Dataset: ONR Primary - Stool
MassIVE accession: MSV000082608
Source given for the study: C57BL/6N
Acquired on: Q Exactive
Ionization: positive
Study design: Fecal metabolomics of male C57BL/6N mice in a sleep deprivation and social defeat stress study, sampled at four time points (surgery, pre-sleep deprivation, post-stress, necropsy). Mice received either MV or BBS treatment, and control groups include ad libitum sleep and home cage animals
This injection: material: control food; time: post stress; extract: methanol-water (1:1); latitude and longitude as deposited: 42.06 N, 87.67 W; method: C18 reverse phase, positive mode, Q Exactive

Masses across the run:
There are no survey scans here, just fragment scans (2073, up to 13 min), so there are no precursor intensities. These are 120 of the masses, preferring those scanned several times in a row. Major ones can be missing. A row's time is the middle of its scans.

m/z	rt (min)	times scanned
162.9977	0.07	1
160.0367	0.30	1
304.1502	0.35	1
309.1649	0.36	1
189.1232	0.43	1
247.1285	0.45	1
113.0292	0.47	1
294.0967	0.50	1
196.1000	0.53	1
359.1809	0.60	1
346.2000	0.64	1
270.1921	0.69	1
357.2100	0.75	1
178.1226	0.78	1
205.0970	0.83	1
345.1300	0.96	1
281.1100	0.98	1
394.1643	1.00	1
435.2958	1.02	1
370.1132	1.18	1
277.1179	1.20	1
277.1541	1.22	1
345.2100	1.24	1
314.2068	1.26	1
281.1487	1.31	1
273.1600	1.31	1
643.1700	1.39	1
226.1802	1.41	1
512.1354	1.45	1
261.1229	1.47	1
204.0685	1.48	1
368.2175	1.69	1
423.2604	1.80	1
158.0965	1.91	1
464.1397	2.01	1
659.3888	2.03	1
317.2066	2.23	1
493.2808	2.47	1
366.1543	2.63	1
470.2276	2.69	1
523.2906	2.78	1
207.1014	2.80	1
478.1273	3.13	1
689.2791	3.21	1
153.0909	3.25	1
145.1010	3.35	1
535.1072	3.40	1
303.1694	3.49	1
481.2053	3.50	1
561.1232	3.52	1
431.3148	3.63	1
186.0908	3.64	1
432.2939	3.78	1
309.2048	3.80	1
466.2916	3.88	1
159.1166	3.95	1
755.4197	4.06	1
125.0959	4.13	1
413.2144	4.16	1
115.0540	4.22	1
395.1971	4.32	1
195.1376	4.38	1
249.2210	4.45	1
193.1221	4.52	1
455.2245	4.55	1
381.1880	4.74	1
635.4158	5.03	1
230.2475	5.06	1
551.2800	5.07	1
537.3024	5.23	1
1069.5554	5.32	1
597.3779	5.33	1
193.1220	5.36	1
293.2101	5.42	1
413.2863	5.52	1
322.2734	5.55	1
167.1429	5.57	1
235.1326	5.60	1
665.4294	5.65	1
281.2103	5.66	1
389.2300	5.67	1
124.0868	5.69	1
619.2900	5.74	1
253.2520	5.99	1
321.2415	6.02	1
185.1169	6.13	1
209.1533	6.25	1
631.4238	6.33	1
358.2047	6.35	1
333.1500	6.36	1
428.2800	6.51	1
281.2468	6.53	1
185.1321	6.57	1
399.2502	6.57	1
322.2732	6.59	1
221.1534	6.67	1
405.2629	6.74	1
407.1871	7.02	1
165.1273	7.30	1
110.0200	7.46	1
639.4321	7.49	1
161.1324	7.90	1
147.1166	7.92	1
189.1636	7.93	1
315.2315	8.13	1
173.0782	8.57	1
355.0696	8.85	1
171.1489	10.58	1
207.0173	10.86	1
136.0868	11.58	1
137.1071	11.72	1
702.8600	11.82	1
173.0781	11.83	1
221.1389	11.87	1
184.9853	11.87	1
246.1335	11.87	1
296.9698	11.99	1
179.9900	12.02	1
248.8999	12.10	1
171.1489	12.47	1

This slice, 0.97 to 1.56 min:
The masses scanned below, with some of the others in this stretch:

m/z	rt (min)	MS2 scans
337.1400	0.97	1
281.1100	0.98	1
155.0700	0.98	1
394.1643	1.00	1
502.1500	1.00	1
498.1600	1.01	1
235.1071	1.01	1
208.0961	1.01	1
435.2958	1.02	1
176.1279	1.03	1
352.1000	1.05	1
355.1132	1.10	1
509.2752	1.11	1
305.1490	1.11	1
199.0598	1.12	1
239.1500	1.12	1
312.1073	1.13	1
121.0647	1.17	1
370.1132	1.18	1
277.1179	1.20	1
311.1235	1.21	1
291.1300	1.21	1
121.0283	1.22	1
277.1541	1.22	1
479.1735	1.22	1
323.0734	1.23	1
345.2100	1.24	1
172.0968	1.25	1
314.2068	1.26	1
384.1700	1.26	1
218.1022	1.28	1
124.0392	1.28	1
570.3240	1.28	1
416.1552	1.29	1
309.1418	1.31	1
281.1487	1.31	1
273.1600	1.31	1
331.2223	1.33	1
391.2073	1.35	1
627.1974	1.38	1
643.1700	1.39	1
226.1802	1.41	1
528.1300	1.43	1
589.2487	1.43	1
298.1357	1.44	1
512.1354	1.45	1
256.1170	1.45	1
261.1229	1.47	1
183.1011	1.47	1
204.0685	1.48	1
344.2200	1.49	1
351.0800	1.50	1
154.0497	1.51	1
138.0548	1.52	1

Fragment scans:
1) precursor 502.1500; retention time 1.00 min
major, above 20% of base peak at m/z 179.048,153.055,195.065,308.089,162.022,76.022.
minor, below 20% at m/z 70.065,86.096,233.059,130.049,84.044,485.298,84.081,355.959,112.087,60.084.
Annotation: Likely formula C20H27N3O10S ([M+H]+, ion C20H28N3O10S+).
Annotated peaks: 308.089 C15H16O7+•; 195.065 C10H11O4+; 162.022 C5H8NO3S+; 153.055 C8H9O3+; 130.049 C5H8NO3+; 112.087 C5H10N3+; 86.096 C5H12N+; 84.081 C5H10N+; 84.044 C4H6NO+; 76.022 C2H6NS+; 70.065 C4H8N+

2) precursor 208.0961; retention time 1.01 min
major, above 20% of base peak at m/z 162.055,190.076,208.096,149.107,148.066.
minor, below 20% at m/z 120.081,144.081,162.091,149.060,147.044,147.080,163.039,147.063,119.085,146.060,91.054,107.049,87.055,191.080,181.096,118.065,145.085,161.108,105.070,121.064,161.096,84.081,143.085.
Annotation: Ion formula probably C11H14NO3+.
Annotated peaks: 208.096 precursor; 163.039 C9H7O3+; 162.091 C10H12NO+; 162.055 C9H8NO2+; 149.060 C9H9O2+; 147.080 C10H11O+; 147.044 C9H7O2+; 146.060 C9H8NO+; 144.081 C10H10N+; 120.081 C8H10N+; 119.085 C9H11+; 118.065 C8H8N+; 107.049 C7H7O+; 91.054 C7H7+
Ranked candidates for C11H15NO4 [M+H-H2O]+: Etilevodopa, CCOC(=O)C(N)Cc1ccc(O)c(O)c1: 10%; none of these: 90%

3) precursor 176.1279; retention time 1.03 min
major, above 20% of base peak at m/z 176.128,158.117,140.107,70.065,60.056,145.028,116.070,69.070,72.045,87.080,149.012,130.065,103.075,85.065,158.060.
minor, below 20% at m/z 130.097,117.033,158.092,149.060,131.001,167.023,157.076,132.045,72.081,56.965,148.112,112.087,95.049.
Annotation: Likely formula C8H17NO3 ([M+H]+, ion C8H18NO3+).
Annotated peaks: 176.128 precursor; 158.117 C8H16NO2+; 140.107 C8H14NO+; 116.070 C5H10NO2+; 103.075 C5H11O2+; 95.049 C6H7O+; 87.080 C5H11O+; 85.065 C5H9O+; 72.081 C4H10N+; 72.045 C3H6NO+; 70.065 C4H8N+; 69.070 C5H9+

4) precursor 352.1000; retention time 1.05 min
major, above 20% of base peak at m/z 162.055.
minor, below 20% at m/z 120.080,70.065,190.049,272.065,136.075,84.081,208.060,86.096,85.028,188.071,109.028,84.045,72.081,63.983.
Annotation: Ion formula C16H18NO8+; adduct and structure open.
Annotated peaks: 208.060 C10H10NO4+; 190.049 C10H8NO3+; 188.071 C11H10NO2+; 162.055 C9H8NO2+; 136.075 C8H10NO+; 120.080 C8H10N+; 86.096 C5H12N+; 85.028 C4H5O2+; 84.081 C5H10N+; 70.065 C4H8N+

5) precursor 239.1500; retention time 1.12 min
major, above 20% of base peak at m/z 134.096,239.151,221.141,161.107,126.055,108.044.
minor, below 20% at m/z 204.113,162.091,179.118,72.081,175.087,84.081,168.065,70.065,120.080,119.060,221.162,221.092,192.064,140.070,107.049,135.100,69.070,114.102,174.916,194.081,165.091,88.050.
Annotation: Ion formula C11H19N4O2+; adduct and structure open.
Annotated peaks: 239.151 precursor; 204.113 C11H14N3O+; 179.118 C10H15N2O+; 175.087 C10H11N2O+; 162.091 C10H12NO+; 161.107 C10H13N2+; 134.096 C9H12N+; 126.055 C6H8NO2+; 120.080 C8H10N+; 119.060 C7H7N2+; 108.044 C6H6NO+; 84.081 C5H10N+; 72.081 C4H10N+; 70.065 C4H8N+

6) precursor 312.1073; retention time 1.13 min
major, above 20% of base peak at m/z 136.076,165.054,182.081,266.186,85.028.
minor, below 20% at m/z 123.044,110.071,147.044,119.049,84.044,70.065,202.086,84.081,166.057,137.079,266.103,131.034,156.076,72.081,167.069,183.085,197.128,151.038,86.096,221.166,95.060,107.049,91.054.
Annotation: Level 3: related to the [M+H]+ ion of Glutamyltyrosine, NC(CCC(O)=NC(Cc1ccc(O)cc1)C(=O)O)C(=O)O, with +O -HN (+0.9840 Da). That gives C14H17NO7 ([M+H]+). The formula is firmer than the structure.
Annotated peaks: 202.086 C12H12NO2+; 182.081 C9H12NO3+; 165.054 C9H9O3+; 147.044 C9H7O2+; 136.076 C8H10NO+; 131.034 C5H7O4+; 123.044 C7H7O2+; 119.049 C8H7O+; 91.054 C7H7+; 85.028 C4H5O2+; 84.044 C4H6NO+

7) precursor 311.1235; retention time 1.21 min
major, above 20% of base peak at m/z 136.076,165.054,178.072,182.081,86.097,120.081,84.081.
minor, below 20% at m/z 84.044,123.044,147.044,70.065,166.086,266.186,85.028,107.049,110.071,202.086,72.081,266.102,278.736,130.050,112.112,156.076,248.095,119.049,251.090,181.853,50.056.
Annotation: Tentatively Glutamyltyrosine, NC(CCC(=O)NC(Cc1ccc(O)cc1)C(=O)O)C(=O)O (C14H18N2O6, [M+H]+). Class: Carboxylic acids and derivatives.
Annotated peaks: 266.102 C13H16NO5+; 202.086 C12H12NO2+; 182.081 C9H12NO3+; 166.086 C9H12NO2+; 165.054 C9H9O3+; 147.044 C9H7O2+; 136.076 C8H10NO+; 130.050 C5H8NO3+; 123.044 C7H7O2+; 120.081 C8H10N+; 119.049 C8H7O+; 112.112 C7H14N+; 107.049 C7H7O+; 86.097 C5H12N+; 85.028 C4H5O2+; 84.081 C5H10N+; 84.044 C4H6NO+; 72.081 C4H10N+; 70.065 C4H8N+
Ranked candidates for C14H18N2O6 [M+H]+: Glutamyltyrosine, NC(CCC(=O)NC(Cc1ccc(O)cc1)C(=O)O)C(=O)O: 54%; alpha-Glutamyl-Tyrosine, NC(CCC(=O)O)C(=O)NC(Cc1ccc(O)cc1)C(=O)O: 6%; tyrosylglutamic acid, NC(Cc1ccc(O)cc1)C(=O)NC(CCC(=O)O)C(=O)O: 3%; none of these: 37%

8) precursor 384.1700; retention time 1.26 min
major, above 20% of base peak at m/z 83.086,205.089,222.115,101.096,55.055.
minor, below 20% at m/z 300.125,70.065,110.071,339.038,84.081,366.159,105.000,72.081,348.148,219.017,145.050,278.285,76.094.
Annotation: Likely formula C15H29NO8S ([M+H]+, ion C15H30NO8S+).
Annotated peaks: 366.159 C15H28NO7S+; 348.148 C15H26NO6S+; 300.125 C14H22NO4S+; 222.115 C9H20NO3S+; 205.089 C9H17O3S+; 105.000 C3H5O2S+; 101.096 C6H13O+; 84.081 C5H10N+; 83.086 C6H11+; 72.081 C4H10N+; 70.065 C4H8N+; 55.055 C4H7+
Ranked candidates for C15H29NO8S [M+H]+: NC(CSCCCCCCOC1OC(CO)C(O)C(O)C1O)C(=O)O (in silico): 18%; none of these: 82%

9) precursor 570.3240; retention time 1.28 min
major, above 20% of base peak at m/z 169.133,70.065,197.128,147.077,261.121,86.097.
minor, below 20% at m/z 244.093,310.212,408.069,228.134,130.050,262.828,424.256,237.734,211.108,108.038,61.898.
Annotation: Likely formula C25H43N7O8 ([M+H]+, ion C25H44N7O8+).
Annotated peaks: 310.212 C16H28N3O3+; 244.093 C9H14N3O5+; 228.134 C10H18N3O3+; 211.108 C10H15N2O3+; 197.128 C10H17N2O2+; 169.133 C9H17N2O+; 147.077 C5H11N2O3+; 130.050 C5H8NO3+; 86.097 C5H12N+; 70.065 C4H8N+

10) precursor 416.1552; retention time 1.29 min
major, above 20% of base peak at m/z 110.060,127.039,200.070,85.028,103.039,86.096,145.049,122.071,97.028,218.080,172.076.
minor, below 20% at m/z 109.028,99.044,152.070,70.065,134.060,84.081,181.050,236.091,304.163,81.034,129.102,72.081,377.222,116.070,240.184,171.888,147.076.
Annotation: Likely formula C18H25NO10 ([M+H]+, ion C18H26NO10+).
Annotated peaks: 236.091 C12H14NO4+; 218.080 C12H12NO3+; 200.070 C12H10NO2+; 181.050 C9H9O4+; 172.076 C11H10NO+; 152.070 C8H10NO2+; 145.049 C6H9O4+; 134.060 C8H8NO+; 127.039 C6H7O3+; 116.070 C5H10NO2+; 110.060 C6H8NO+; 109.028 C6H5O2+; 103.039 C4H7O3+; 99.044 C5H7O2+; 97.028 C5H5O2+; 86.096 C5H12N+; 85.028 C4H5O2+; 84.081 C5H10N+; 81.034 C5H5O+; 72.081 C4H10N+; 70.065 C4H8N+
Ranked candidates for C18H25NO10 [M+H]+: CC(O)(CC(=O)O)CC(=O)OCC1OC(Oc2ccc(N)cc2)C(O)C(O)C1O (in silico): 10%; none of these: 90%

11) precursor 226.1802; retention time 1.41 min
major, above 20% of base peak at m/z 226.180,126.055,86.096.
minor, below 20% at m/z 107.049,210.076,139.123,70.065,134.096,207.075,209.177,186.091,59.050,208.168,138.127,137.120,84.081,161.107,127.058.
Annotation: Likely formula C13H23NO2 ([M+H]+, ion C13H24NO2+).
Annotated peaks: 226.180 precursor; 126.055 C6H8NO2+; 107.049 C7H7O+; 86.096 C5H12N+; 70.065 C4H8N+

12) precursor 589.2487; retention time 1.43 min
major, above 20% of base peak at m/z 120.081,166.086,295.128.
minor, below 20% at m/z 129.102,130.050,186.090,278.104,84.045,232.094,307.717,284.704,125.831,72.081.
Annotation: Ion formula C28H37N4O10+; adduct and structure open.
Annotated peaks: 295.128 C14H19N2O5+; 186.090 C12H12NO+; 166.086 C9H12NO2+; 130.050 C5H8NO3+; 129.102 C6H13N2O+; 120.081 C8H10N+; 84.045 C4H6NO+

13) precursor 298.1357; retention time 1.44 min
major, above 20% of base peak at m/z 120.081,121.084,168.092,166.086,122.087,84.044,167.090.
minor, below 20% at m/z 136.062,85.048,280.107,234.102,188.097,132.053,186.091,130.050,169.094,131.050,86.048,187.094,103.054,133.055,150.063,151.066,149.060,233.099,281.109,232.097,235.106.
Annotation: Fragments with one fitting formula: 120.081 C8H10N+, 84.044 C4H6NO+. Possible markers: 120.081 (phenylalanine immonium), 84.044 (glutamate or glutamine fragment). No confident formula. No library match.

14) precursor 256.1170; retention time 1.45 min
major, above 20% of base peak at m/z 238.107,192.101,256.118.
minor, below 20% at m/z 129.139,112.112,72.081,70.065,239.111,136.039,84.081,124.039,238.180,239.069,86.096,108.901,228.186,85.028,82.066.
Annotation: Likely formula C12H17NO5 ([M+H]+, ion C12H18NO5+).
Annotated peaks: 256.118 precursor; 238.107 C12H16NO4+; 192.101 C11H14NO2+; 136.039 C7H6NO2+; 112.112 C7H14N+; 72.081 C4H10N+; 70.065 C4H8N+

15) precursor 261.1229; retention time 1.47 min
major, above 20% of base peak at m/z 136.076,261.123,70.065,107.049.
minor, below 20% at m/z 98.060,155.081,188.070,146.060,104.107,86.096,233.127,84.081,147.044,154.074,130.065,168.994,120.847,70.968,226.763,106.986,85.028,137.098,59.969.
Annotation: [M+H]+ of cyclo(tyrosyl-prolyl) (C14H16N2O3); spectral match. O=C1C(Cc2ccc(O)cc2)N=C(O)C2CCCN12 No standard was run, so an isomer is possible.
Annotated peaks: 261.123 precursor; 233.127 C13H17N2O2+; 155.081 C7H11N2O2+; 147.044 C9H7O2+; 136.076 C8H10NO+ tyrosine immonium; 107.049 C7H7O+ hydroxybenzyl; 98.060 C5H8NO+; 70.065 C4H8N+ pyrrolinium (proline/pyrrolidine immonium)

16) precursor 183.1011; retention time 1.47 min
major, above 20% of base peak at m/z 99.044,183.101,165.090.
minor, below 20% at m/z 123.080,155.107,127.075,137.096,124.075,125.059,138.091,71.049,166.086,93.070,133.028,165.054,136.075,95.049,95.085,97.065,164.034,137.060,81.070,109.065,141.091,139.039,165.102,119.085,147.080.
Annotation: Ion formula C10H15O3+; adduct and structure open.
Annotated peaks: 183.101 precursor; 165.090 C10H13O2+; 155.107 C9H15O2+; 137.096 C9H13O+; 137.060 C8H9O2+; 127.075 C7H11O2+; 125.059 C7H9O2+; 123.080 C8H11O+; 109.065 C7H9O+; 99.044 C5H7O2+; 97.065 C6H9O+; 95.085 C7H11+; 95.049 C6H7O+; 93.070 C7H9+; 81.070 C6H9+; 71.049 C4H7O+

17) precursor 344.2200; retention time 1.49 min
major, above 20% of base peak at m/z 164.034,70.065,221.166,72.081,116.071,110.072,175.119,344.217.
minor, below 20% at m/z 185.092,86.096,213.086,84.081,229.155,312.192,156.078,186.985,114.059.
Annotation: Fragments with one fitting formula: 116.071 C5H10NO2+, 86.096 C5H12N+, 84.081 C5H10N+, 72.081 C4H10N+, 70.065 C4H8N+. Possible markers: 70.065 (proline immonium). No confident formula. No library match.

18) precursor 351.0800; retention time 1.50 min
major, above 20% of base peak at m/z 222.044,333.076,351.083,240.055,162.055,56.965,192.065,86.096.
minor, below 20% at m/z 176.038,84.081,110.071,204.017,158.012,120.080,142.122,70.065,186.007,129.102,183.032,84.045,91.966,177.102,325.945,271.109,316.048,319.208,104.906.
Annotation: Fragments with one fitting formula: 142.122 C8H16NO+, 120.080 C8H10N+, 110.071 C5H8N3+, 86.096 C5H12N+, 84.081 C5H10N+, 84.045 C4H6NO+, 70.065 C4H8N+. Possible markers: 86.096 (leucine or isoleucine immonium). No confident formula. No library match.

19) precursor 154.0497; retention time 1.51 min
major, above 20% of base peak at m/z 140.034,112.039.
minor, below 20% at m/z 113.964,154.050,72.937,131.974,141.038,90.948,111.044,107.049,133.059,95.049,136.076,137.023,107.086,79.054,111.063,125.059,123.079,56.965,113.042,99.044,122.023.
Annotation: Likely formula C7H7NO3 ([M+H]+, ion C7H8NO3+).
Annotated peaks: 154.050 precursor; 140.034 C6H6NO3+; 112.039 C5H6NO2+
Ranked candidates for C7H7NO3 [M+H]+: methyl 3-hydroxypyridine-2-carboxylate, COC(=O)c1ncccc1O: 9%; methyl 5-hydroxypyridine-2-carboxylate, COC(=O)c1ccc(O)cn1: 6%; methyl 4-methylidene-5-oxo-1H-pyrrole-2-carboxylate, C=C1C=C(C(=O)OC)NC1=O: 3%; none of these: 82%

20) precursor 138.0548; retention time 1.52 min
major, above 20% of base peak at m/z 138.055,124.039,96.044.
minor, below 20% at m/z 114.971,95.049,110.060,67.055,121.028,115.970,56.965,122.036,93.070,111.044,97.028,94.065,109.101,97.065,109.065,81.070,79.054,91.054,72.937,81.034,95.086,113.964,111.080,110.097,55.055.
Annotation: Ion formula C7H8NO2+; adduct and structure open.
Annotated peaks: 138.055 precursor; 124.039 C6H6NO2+; 122.036 C7H6O2+•; 121.028 C7H5O2+; 111.044 C6H7O2+; 110.060 C6H8NO+; 97.028 C5H5O2+; 96.044 C5H6NO+; 95.049 C6H7O+; 94.065 C6H8N+; 81.034 C5H5O+; 79.054 C6H7+; 67.055 C5H7+; 55.055 C4H7+

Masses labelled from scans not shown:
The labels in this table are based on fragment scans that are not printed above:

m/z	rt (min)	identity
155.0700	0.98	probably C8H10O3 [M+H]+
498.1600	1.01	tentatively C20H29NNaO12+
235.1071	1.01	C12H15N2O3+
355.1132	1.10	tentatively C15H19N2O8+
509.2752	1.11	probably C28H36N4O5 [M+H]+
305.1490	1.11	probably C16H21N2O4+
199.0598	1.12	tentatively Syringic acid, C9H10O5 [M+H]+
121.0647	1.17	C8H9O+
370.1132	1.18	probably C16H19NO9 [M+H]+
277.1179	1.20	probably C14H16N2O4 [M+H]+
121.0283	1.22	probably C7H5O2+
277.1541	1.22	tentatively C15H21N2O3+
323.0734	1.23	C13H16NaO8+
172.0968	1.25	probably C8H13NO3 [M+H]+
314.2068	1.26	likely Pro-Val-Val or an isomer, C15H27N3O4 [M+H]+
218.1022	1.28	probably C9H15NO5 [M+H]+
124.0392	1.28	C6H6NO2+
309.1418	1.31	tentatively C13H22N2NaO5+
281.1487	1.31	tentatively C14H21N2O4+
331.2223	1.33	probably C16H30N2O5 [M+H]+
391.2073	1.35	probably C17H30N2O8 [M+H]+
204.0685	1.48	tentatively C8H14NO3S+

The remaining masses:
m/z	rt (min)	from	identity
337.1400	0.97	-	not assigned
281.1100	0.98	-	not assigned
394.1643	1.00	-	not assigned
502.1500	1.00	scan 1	probably C20H27N3O10S [M+H]+
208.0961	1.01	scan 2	tentatively C11H14NO3+
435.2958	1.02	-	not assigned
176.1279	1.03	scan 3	probably C8H17NO3 [M+H]+
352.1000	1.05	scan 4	C16H18NO8+
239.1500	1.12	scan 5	C11H19N4O2+
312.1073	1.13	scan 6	probably C14H17NO7 [M+H]+
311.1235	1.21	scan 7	tentatively Glutamyltyrosine, C14H18N2O6 [M+H]+
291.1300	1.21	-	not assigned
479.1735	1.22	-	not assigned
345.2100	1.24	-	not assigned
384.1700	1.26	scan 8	probably C15H29NO8S [M+H]+
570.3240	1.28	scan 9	probably C25H43N7O8 [M+H]+
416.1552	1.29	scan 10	probably C18H25NO10 [M+H]+
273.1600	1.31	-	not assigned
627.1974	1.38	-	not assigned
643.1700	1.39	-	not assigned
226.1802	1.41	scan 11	probably C13H23NO2 [M+H]+
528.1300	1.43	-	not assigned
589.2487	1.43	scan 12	C28H37N4O10+
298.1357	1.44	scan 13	not assigned
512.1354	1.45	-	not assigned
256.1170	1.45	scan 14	probably C12H17NO5 [M+H]+
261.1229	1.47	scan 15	putatively cyclo(tyrosyl-prolyl), C14H16N2O3 [M+H]+
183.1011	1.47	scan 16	C10H15O3+
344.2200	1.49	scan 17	not assigned
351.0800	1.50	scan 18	not assigned
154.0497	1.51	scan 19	probably C7H7NO3 [M+H]+
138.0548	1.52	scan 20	C7H8NO2+